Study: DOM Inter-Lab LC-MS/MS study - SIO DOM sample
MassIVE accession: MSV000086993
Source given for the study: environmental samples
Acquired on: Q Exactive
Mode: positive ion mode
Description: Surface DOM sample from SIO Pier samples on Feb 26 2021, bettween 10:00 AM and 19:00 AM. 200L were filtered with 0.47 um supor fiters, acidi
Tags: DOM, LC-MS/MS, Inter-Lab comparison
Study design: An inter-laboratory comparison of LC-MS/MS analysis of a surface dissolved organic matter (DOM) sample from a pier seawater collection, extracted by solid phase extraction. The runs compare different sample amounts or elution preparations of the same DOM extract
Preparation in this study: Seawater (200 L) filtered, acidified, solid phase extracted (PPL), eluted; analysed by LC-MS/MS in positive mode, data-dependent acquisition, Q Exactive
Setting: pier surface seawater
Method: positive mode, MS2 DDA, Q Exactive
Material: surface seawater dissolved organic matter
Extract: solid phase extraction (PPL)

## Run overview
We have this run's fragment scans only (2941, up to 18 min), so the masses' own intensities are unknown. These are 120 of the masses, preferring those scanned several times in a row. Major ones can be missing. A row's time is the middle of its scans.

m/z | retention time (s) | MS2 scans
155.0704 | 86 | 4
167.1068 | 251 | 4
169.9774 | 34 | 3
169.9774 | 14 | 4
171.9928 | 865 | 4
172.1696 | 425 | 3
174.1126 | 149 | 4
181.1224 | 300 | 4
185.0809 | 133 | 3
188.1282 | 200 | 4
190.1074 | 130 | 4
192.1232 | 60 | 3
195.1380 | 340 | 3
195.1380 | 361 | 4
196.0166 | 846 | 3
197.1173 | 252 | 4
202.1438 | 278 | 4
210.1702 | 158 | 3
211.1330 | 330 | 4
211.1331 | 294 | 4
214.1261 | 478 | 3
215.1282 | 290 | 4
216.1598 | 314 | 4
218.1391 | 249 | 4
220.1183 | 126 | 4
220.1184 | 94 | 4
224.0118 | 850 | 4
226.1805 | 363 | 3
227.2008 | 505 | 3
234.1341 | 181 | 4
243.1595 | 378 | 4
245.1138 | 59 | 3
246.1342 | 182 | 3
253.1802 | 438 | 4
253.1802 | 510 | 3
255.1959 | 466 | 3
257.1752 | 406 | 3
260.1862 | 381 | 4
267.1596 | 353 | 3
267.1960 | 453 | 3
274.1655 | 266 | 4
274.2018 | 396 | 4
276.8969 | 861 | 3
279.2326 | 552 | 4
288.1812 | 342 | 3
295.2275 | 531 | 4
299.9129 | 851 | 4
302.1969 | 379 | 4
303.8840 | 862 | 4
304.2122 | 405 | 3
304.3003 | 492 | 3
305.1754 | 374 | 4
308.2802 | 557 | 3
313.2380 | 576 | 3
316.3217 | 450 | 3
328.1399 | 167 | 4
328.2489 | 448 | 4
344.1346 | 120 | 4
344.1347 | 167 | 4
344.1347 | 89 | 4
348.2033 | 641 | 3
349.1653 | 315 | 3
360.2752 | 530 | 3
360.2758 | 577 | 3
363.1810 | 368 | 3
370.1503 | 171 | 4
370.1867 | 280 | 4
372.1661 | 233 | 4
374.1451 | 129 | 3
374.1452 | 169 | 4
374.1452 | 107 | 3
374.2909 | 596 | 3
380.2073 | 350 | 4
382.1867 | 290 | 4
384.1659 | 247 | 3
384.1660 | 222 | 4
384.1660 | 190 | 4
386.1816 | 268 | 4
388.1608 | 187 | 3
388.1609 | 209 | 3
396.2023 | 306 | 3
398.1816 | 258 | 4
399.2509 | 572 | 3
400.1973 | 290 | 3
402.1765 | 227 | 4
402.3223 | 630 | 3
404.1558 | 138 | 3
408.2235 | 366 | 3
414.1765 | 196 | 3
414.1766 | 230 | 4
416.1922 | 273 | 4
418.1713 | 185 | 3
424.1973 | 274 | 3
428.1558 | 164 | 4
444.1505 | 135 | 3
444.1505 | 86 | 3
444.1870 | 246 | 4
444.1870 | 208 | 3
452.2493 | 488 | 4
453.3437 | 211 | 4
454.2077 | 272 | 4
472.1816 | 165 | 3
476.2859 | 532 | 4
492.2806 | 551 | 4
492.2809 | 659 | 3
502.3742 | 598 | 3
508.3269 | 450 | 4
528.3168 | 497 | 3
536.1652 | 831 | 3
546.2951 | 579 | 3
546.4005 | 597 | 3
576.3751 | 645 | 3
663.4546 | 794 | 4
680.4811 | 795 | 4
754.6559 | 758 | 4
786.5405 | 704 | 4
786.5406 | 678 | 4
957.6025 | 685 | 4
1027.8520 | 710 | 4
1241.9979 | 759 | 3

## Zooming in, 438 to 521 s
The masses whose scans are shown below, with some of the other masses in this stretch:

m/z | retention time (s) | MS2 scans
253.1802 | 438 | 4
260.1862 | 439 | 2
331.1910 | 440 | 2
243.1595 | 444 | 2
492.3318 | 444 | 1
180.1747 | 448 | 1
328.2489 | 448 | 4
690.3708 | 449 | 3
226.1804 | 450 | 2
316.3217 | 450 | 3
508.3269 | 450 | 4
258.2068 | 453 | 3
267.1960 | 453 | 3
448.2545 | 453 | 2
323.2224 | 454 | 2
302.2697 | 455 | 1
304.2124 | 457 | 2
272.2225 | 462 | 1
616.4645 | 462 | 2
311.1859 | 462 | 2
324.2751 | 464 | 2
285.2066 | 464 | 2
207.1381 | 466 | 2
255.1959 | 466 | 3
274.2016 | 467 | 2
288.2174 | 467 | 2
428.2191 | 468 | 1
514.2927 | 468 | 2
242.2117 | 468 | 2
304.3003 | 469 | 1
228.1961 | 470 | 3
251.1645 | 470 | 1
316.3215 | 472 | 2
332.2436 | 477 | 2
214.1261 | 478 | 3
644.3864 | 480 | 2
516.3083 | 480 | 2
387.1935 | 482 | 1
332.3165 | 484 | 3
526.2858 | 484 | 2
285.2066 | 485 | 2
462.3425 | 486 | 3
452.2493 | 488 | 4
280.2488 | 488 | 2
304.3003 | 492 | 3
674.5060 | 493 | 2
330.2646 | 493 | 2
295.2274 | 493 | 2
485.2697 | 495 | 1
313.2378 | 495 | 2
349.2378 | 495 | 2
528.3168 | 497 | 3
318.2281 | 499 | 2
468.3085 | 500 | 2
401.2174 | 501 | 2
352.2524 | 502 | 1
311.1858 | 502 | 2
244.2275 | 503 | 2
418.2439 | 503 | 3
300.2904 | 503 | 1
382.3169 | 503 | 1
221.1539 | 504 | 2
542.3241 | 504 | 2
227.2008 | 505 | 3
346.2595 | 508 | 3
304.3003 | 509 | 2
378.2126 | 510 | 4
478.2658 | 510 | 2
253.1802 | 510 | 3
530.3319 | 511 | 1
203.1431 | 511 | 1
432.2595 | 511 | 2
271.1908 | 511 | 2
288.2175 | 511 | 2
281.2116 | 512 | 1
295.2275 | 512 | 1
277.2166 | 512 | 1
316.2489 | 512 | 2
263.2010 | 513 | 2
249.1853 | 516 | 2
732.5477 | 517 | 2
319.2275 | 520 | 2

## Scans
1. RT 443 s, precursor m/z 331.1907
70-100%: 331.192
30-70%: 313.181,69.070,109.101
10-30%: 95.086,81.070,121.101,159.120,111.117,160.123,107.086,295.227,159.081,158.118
Precursor loses H2O to 313.181. Fragments with one fitting formula: 111.117 C8H15+, 109.101 C8H13+, 95.086 C7H11+, 81.070 C6H9+, 69.070 C5H9+.

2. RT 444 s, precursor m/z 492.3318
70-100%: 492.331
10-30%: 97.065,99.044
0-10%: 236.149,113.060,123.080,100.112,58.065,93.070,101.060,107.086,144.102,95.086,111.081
Assigned ions: 236.149 C10H22NO5+, 99.044 C5H7O2+, 97.065 C6H9O+. Level 3: LDGTS 18:5 | C28H45NO6 | [M+H]+.

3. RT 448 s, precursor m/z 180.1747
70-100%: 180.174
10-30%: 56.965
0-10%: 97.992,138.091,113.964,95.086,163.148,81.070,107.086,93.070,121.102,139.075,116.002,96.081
Precursor loses NH3 to 163.148. The ion is C12H22N+. Possibly formed in the source.

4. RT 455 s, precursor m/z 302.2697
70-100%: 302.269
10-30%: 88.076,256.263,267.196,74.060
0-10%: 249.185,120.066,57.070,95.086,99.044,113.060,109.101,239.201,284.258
Precursor loses H2O to 284.258, CH2O2 to 256.263. Fragment formulas: 256.263 C16H34NO+, 120.066 C4H10NO3+, 95.086 C7H11+, 88.076 C4H10NO+, 74.060 C3H8NO+, 57.070 C4H9+. [M+H]+ of C17H35NO3; probably CCCCCCCCCCCCCNC(C(=O)O)C(C)O or a near isomer. Class: Carboxylic acids and derivatives.
Chance of each structure for C17H35NO3 [M+H]+: CCCCCCCCCCCCCNC(C(=O)O)C(C)O, p=39%; 3-hydroxy-2-(tetradecylamino)propanoic acid, CCCCCCCCCCCCCCNC(CO)C(=O)O, p=3%; other, p=58%

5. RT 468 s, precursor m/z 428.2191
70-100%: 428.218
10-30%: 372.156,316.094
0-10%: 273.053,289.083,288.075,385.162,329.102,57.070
Precursor loses C4H8 to 372.156. Tentative formulas, best first: C23H30N3O5+ 0.59; C24H34N3S2+ 0.31. If right, neutral C23H29N3O5, [M+H]+. If C23H30N3O5+: assigned product ions: 372.156 C19H22N3O5+, 316.094 C15H14N3O5+, 289.083 C14H13N2O5+, 57.070 C4H9+.

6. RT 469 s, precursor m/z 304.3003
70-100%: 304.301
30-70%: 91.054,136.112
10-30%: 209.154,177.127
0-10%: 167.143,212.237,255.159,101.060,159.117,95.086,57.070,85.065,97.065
Assigned product ions: 212.237 C14H30N+, 136.112 C9H14N+, 91.054 C7H7+. Ion formula probably C21H38N+.

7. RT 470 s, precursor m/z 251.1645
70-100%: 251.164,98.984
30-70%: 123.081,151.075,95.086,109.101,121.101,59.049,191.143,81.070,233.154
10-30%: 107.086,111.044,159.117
Precursor loses H2O to 233.154, C2H4O2 to 191.143. Fragment formulas: 151.075 C9H11O2+, 109.101 C8H13+, 95.086 C7H11+. C15H23O3+; most likely C15H22O3 as [M+H]+. No structure assigned.

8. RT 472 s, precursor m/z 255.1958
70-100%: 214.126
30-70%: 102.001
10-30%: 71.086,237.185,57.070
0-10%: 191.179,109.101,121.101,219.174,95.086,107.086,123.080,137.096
Precursor loses H2O to 237.185. The ion is C15H27O3+. Much of the strong signal is not assigned to this ion.

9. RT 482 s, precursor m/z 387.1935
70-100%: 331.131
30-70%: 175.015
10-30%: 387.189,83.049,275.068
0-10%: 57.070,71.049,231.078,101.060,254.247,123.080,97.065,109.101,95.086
Precursor loses C4H8 to 331.131. Assigned ions: 83.049 C5H7O+, 71.049 C4H7O+, 57.070 C4H9+. Ion formula probably C21H27N2O5+.

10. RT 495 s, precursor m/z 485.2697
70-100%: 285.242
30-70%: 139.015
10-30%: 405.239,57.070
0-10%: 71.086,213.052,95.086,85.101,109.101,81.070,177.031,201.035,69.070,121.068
Fragments with one fitting formula: 95.086 C7H11+, 85.101 C6H13+, 71.086 C5H11+, 57.070 C4H9+.

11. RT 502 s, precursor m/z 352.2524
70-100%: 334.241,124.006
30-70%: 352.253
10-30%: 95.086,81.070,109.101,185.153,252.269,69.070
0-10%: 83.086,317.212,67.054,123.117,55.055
Assigned product ions: 334.241 C17H36NO3S+, 124.006 C2H6NO3S+, 95.086 C7H11+. C17H38NO4S+; most likely C17H37NO4S as [M+H]+. No structure assigned. Class: Organic sulfonic acids and derivatives.

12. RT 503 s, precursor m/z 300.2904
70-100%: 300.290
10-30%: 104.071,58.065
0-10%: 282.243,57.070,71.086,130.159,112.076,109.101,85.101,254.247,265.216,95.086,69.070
Fragments: 104.071 C4H10NO2+, 71.086 C5H11+, 58.065 C3H8N+, 57.070 C4H9+. The ion is C18H38NO2+.

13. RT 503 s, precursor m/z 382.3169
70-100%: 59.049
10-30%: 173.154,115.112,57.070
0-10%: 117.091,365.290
Assigned ions: 173.154 C10H21O2+, 115.112 C7H15O+, 59.049 C3H7O+. C19H44NO6+; most likely C19H40O6 as [M+NH4]+. No structure assigned. Class: Organooxygen compounds.
Chance of each structure for C19H40O6 [M+NH4]+: 5,8,11,14-tetramethyl-4,7,10,13,16-pentaoxaicosan-2-ol, CCCCOCC(C)OCC(C)OCC(C)OCC(C)OCC(C)O, p=21%; CCCCOC(C)COC(C)COC(C)COC(C)COC(C)CO, p=10%; CC(C)COC(C)COC(C)COC(C)COC(C)COC(C)CO, p=6%; other, p=63%

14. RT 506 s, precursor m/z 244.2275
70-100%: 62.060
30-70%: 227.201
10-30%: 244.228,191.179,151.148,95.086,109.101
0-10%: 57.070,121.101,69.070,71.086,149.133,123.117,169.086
Peaks explained: 227.201 C14H27O2+, 62.060 C2H8NO+. [M+H]+ of NAE 12:0, C14H29NO2 (rule-based lipid annotation). Branching and the place of the chain on the backbone are not determined.

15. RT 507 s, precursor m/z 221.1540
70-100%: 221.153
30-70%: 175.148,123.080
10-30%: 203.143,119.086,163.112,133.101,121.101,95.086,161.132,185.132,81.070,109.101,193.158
Assigned product ions: 203.143 C14H19O+, 175.148 C13H19+, 163.112 C11H15O+, 133.101 C10H13+, 119.086 C9H11+, 95.086 C7H11+. The ion is C14H21O2+.

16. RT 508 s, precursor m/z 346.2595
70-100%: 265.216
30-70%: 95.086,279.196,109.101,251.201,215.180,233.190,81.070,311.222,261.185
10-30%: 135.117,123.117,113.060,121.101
Assigned ions: 279.196 C17H27O3+, 265.216 C17H29O2+, 251.201 C16H27O2+, 215.180 C16H23+, 109.101 C8H13+, 95.086 C7H11+. The ion is C18H36NO5+.

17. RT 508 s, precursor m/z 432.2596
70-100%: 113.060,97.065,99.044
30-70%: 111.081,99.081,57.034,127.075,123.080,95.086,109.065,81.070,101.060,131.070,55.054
Peaks explained: 113.060 C6H9O2+, 97.065 C6H9O+. C21H38NO8+; most likely C21H34O8 as [M+NH4]+. No structure assigned.

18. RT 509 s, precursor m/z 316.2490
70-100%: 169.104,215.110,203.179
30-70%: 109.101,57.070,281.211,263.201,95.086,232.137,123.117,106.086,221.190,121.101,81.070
Precursor loses H2O + NH3 to 281.211. Fragments: 203.179 C15H23+, 109.101 C8H13+. The ion is C17H34NO4+.

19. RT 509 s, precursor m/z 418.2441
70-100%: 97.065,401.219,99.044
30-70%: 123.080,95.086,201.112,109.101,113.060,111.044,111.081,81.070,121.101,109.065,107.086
C20H36NO8+; most likely C20H32O8 as [M+NH4]+. No structure assigned.

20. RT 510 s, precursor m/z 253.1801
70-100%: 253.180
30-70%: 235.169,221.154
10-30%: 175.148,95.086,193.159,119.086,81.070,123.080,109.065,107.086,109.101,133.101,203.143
Peaks explained: 235.169 C15H23O2+, 221.154 C14H21O2+, 193.159 C13H21O+, 175.148 C13H19+, 119.086 C9H11+, 95.086 C7H11+. The ion is C15H25O3+.

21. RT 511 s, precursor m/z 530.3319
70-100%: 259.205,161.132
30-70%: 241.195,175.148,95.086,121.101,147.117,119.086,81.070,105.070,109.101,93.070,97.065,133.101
Fragment formulas: 259.205 C18H27O+, 241.195 C18H25+, 175.148 C13H19+, 161.132 C12H17+, 147.117 C11H15+, 95.086 C7H11+. C27H48NO9+; most likely C27H44O9 as [M+NH4]+. No structure assigned.

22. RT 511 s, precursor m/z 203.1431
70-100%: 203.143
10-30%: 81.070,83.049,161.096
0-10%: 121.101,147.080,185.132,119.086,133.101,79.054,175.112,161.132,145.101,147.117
Peaks explained: 161.096 C11H13O+, 83.049 C5H7O+, 81.070 C6H9+. The ion is C14H19O+.

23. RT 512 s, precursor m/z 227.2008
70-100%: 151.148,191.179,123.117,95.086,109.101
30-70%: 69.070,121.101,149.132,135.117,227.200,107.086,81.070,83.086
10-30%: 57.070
Appears at about the same time as scan 14, and together they fit one molecule, C14H29NO2, as [M+H]+ there and [M+H-NH3]+ here. That would make the ion C14H27O2+.

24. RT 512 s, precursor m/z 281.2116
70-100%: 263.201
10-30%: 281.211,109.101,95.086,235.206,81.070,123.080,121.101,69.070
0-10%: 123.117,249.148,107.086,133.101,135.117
Fragment formulas: 263.201 C17H27O2+, 235.206 C16H27O+, 109.101 C8H13+, 95.086 C7H11+, 81.070 C6H9+, 69.070 C5H9+. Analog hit: FA 18:2;O3 | [M+H-2H2O]+ | delta -12.0000 | -C. That gives C17H29O3+. Treat the relationship as a lead only.

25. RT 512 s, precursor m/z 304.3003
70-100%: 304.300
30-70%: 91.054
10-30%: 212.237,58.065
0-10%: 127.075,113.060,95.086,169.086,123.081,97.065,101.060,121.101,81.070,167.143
Fragments: 212.237 C14H30N+, 95.086 C7H11+, 91.054 C7H7+, 81.070 C6H9+, 58.065 C3H8N+. The ion is C21H38N+. Class: Benzene and substituted derivatives.

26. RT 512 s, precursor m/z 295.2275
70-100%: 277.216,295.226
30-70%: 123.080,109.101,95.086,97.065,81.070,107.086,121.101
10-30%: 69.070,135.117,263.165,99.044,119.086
Peaks explained: 277.216 C18H29O2+, 109.101 C8H13+, 107.086 C8H11+, 97.065 C6H9O+, 95.086 C7H11+, 81.070 C6H9+. The ion is C18H31O3+.

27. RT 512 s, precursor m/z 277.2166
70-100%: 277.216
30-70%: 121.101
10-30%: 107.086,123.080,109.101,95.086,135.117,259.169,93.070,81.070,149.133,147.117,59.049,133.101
The ion is C18H29O2+. Class: Prenol lipids.

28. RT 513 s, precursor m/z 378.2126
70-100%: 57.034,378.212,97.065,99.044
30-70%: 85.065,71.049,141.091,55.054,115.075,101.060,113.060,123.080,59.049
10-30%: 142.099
Assigned product ions: 97.065 C6H9O+, 57.034 C3H5O+. The ion is C17H32NO8+.
Chance of each structure for C17H28O8 [M+NH4]+: C(OCC(COCC1CO1)(COCC1CO1)COCC1CO1)C1CO1, p=23%; other, p=77%

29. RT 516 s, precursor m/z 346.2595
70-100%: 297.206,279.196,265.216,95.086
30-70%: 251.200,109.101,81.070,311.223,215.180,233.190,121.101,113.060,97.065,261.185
Assigned ions: 297.206 C17H29O4+, 279.196 C17H27O3+, 265.216 C17H29O2+. The ion is C18H36NO5+.

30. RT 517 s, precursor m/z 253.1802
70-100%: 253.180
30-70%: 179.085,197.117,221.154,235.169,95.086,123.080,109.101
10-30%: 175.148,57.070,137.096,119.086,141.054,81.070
Precursor loses H2O to 235.169, CH4O to 221.154, C4H8 to 197.117. The ion is C15H25O3+.

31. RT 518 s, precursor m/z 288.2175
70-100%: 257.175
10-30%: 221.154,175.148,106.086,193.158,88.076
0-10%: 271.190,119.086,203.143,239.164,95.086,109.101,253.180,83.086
Peaks explained: 271.190 C15H27O4+, 257.175 C14H25O4+, 221.154 C14H21O2+, 193.158 C13H21O+, 175.148 C13H19+, 119.086 C9H11+. The ion is C15H30NO4+.

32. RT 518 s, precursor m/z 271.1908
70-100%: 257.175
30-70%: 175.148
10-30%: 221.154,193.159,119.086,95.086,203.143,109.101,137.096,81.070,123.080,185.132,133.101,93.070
Fragment formulas: 257.175 C14H25O4+, 221.154 C14H21O2+, 193.159 C13H21O+, 175.148 C13H19+, 119.086 C9H11+, 95.086 C7H11+. The ion is C15H27O4+.

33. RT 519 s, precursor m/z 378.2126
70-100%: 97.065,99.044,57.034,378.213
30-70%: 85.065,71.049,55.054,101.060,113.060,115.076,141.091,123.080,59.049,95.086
Peaks explained: 99.044 C5H7O2+, 97.065 C6H9O+, 57.034 C3H5O+. The ion is C17H32NO8+.
Chance of each structure for C17H28O8 [M+NH4]+: C(OCC(COCC1CO1)(COCC1CO1)COCC1CO1)C1CO1, p=23%; other, p=77%

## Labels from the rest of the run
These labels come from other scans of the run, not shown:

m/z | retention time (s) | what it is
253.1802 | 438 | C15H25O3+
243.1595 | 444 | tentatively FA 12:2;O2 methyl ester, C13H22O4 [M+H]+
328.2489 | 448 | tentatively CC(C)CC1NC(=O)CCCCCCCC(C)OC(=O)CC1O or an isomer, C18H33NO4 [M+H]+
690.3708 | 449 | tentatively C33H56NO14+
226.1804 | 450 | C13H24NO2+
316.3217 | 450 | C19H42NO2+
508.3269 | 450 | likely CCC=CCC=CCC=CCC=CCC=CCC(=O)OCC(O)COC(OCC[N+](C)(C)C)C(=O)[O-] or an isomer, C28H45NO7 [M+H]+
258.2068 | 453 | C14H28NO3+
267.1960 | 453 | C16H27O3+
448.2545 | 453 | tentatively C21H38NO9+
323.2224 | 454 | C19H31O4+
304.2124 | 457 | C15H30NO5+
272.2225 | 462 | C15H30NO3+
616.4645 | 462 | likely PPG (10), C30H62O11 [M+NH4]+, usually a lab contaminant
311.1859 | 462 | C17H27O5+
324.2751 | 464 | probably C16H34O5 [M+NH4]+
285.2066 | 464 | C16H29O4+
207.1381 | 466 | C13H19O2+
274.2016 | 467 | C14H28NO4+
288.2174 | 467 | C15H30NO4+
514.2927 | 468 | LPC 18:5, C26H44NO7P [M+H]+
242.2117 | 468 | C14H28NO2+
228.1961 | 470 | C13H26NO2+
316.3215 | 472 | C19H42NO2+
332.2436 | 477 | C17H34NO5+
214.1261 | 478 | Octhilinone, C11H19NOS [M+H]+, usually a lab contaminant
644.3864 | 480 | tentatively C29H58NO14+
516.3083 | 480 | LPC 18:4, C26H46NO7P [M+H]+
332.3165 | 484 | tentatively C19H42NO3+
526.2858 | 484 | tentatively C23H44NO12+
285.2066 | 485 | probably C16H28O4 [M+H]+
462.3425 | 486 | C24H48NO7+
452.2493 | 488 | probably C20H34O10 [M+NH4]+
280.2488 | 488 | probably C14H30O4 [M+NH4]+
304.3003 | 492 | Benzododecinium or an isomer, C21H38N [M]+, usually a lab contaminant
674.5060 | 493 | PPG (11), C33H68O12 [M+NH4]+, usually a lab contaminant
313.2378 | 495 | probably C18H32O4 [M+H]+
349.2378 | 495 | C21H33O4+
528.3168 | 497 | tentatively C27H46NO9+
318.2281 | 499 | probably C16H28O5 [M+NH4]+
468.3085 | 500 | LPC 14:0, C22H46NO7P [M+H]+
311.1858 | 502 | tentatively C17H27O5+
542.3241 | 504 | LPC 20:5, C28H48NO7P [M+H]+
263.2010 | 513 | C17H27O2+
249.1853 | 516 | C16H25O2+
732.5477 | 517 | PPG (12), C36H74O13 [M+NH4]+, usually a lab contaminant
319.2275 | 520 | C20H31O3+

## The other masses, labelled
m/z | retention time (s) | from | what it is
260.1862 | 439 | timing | probably [M+NH4]+ of the molecule that gives 243.1595 (tentatively FA 12:2;O2 methyl ester)
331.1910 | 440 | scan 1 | unknown
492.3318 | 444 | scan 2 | LDGTS 18:5, C28H45NO6 [M+H]+
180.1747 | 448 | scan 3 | probably C12H22N+
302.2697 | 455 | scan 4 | likely CCCCCCCCCCCCCNC(C(=O)O)C(C)O or an isomer, C17H35NO3 [M+H]+
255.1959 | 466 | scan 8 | probably C15H27O3+ (the spectrum may be mixed)
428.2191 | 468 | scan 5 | unknown
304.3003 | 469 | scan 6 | tentatively C21H38N+
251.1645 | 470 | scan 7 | probably C15H22O3 [M+H]+
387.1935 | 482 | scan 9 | tentatively C21H27N2O5+
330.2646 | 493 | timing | probably [M+NH4]+ of the molecule that gives 313.2378 (C18H32O4)
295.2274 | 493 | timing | probably [M+H-H2O]+ of the molecule that gives 313.2378 (C18H32O4)
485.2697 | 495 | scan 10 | unknown
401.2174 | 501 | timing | probably [M+H]+ of the molecule that gives 418.2439 (C20H32O8)
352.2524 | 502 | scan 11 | probably C17H37NO4S [M+H]+
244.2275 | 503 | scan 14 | NAE 12:0, C14H29NO2 [M+H]+
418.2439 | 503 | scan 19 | probably C20H32O8 [M+NH4]+
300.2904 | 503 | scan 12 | C18H38NO2+
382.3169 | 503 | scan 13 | probably C19H40O6 [M+NH4]+
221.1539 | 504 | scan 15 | C14H21O2+
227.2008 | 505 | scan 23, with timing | probably [M+H-NH3]+ of the molecule that gives 244.2275 (NAE 12:0)
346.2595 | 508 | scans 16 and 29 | C18H36NO5+
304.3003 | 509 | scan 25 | C21H38N+
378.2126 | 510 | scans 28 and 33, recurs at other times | C17H32NO8+ (perhaps background, or a peak's tail)
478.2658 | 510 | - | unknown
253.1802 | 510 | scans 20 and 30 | C15H25O3+
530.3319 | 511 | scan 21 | probably C27H44O9 [M+NH4]+
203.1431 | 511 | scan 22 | C14H19O+
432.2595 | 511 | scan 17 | probably C21H34O8 [M+NH4]+
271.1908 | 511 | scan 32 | C15H27O4+
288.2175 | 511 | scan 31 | C15H30NO4+
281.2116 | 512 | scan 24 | C17H29O3+
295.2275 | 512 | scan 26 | C18H31O3+
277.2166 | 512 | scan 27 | C18H29O2+
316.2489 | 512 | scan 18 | C17H34NO4+

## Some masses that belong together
- At 444 s, 2 masses probably come from one molecule, tentatively FA 12:2;O2 methyl ester (C13H22O4): 243.1595 [M+H]+ and 260.1862 [M+NH4]+.
- At 495 s, 3 masses probably come from one molecule, C18H32O4: 313.2378 [M+H]+, 330.2646 [M+NH4]+ and 295.2274 [M+H-H2O]+.
- At 503 s, 2 masses probably come from one molecule, NAE 12:0 (C14H29NO2): 244.2275 [M+H]+ and 227.2008 [M+H-NH3]+.
- At 503 s, 2 masses probably come from one molecule, C20H32O8: 418.2439 [M+NH4]+ and 401.2174 [M+H]+.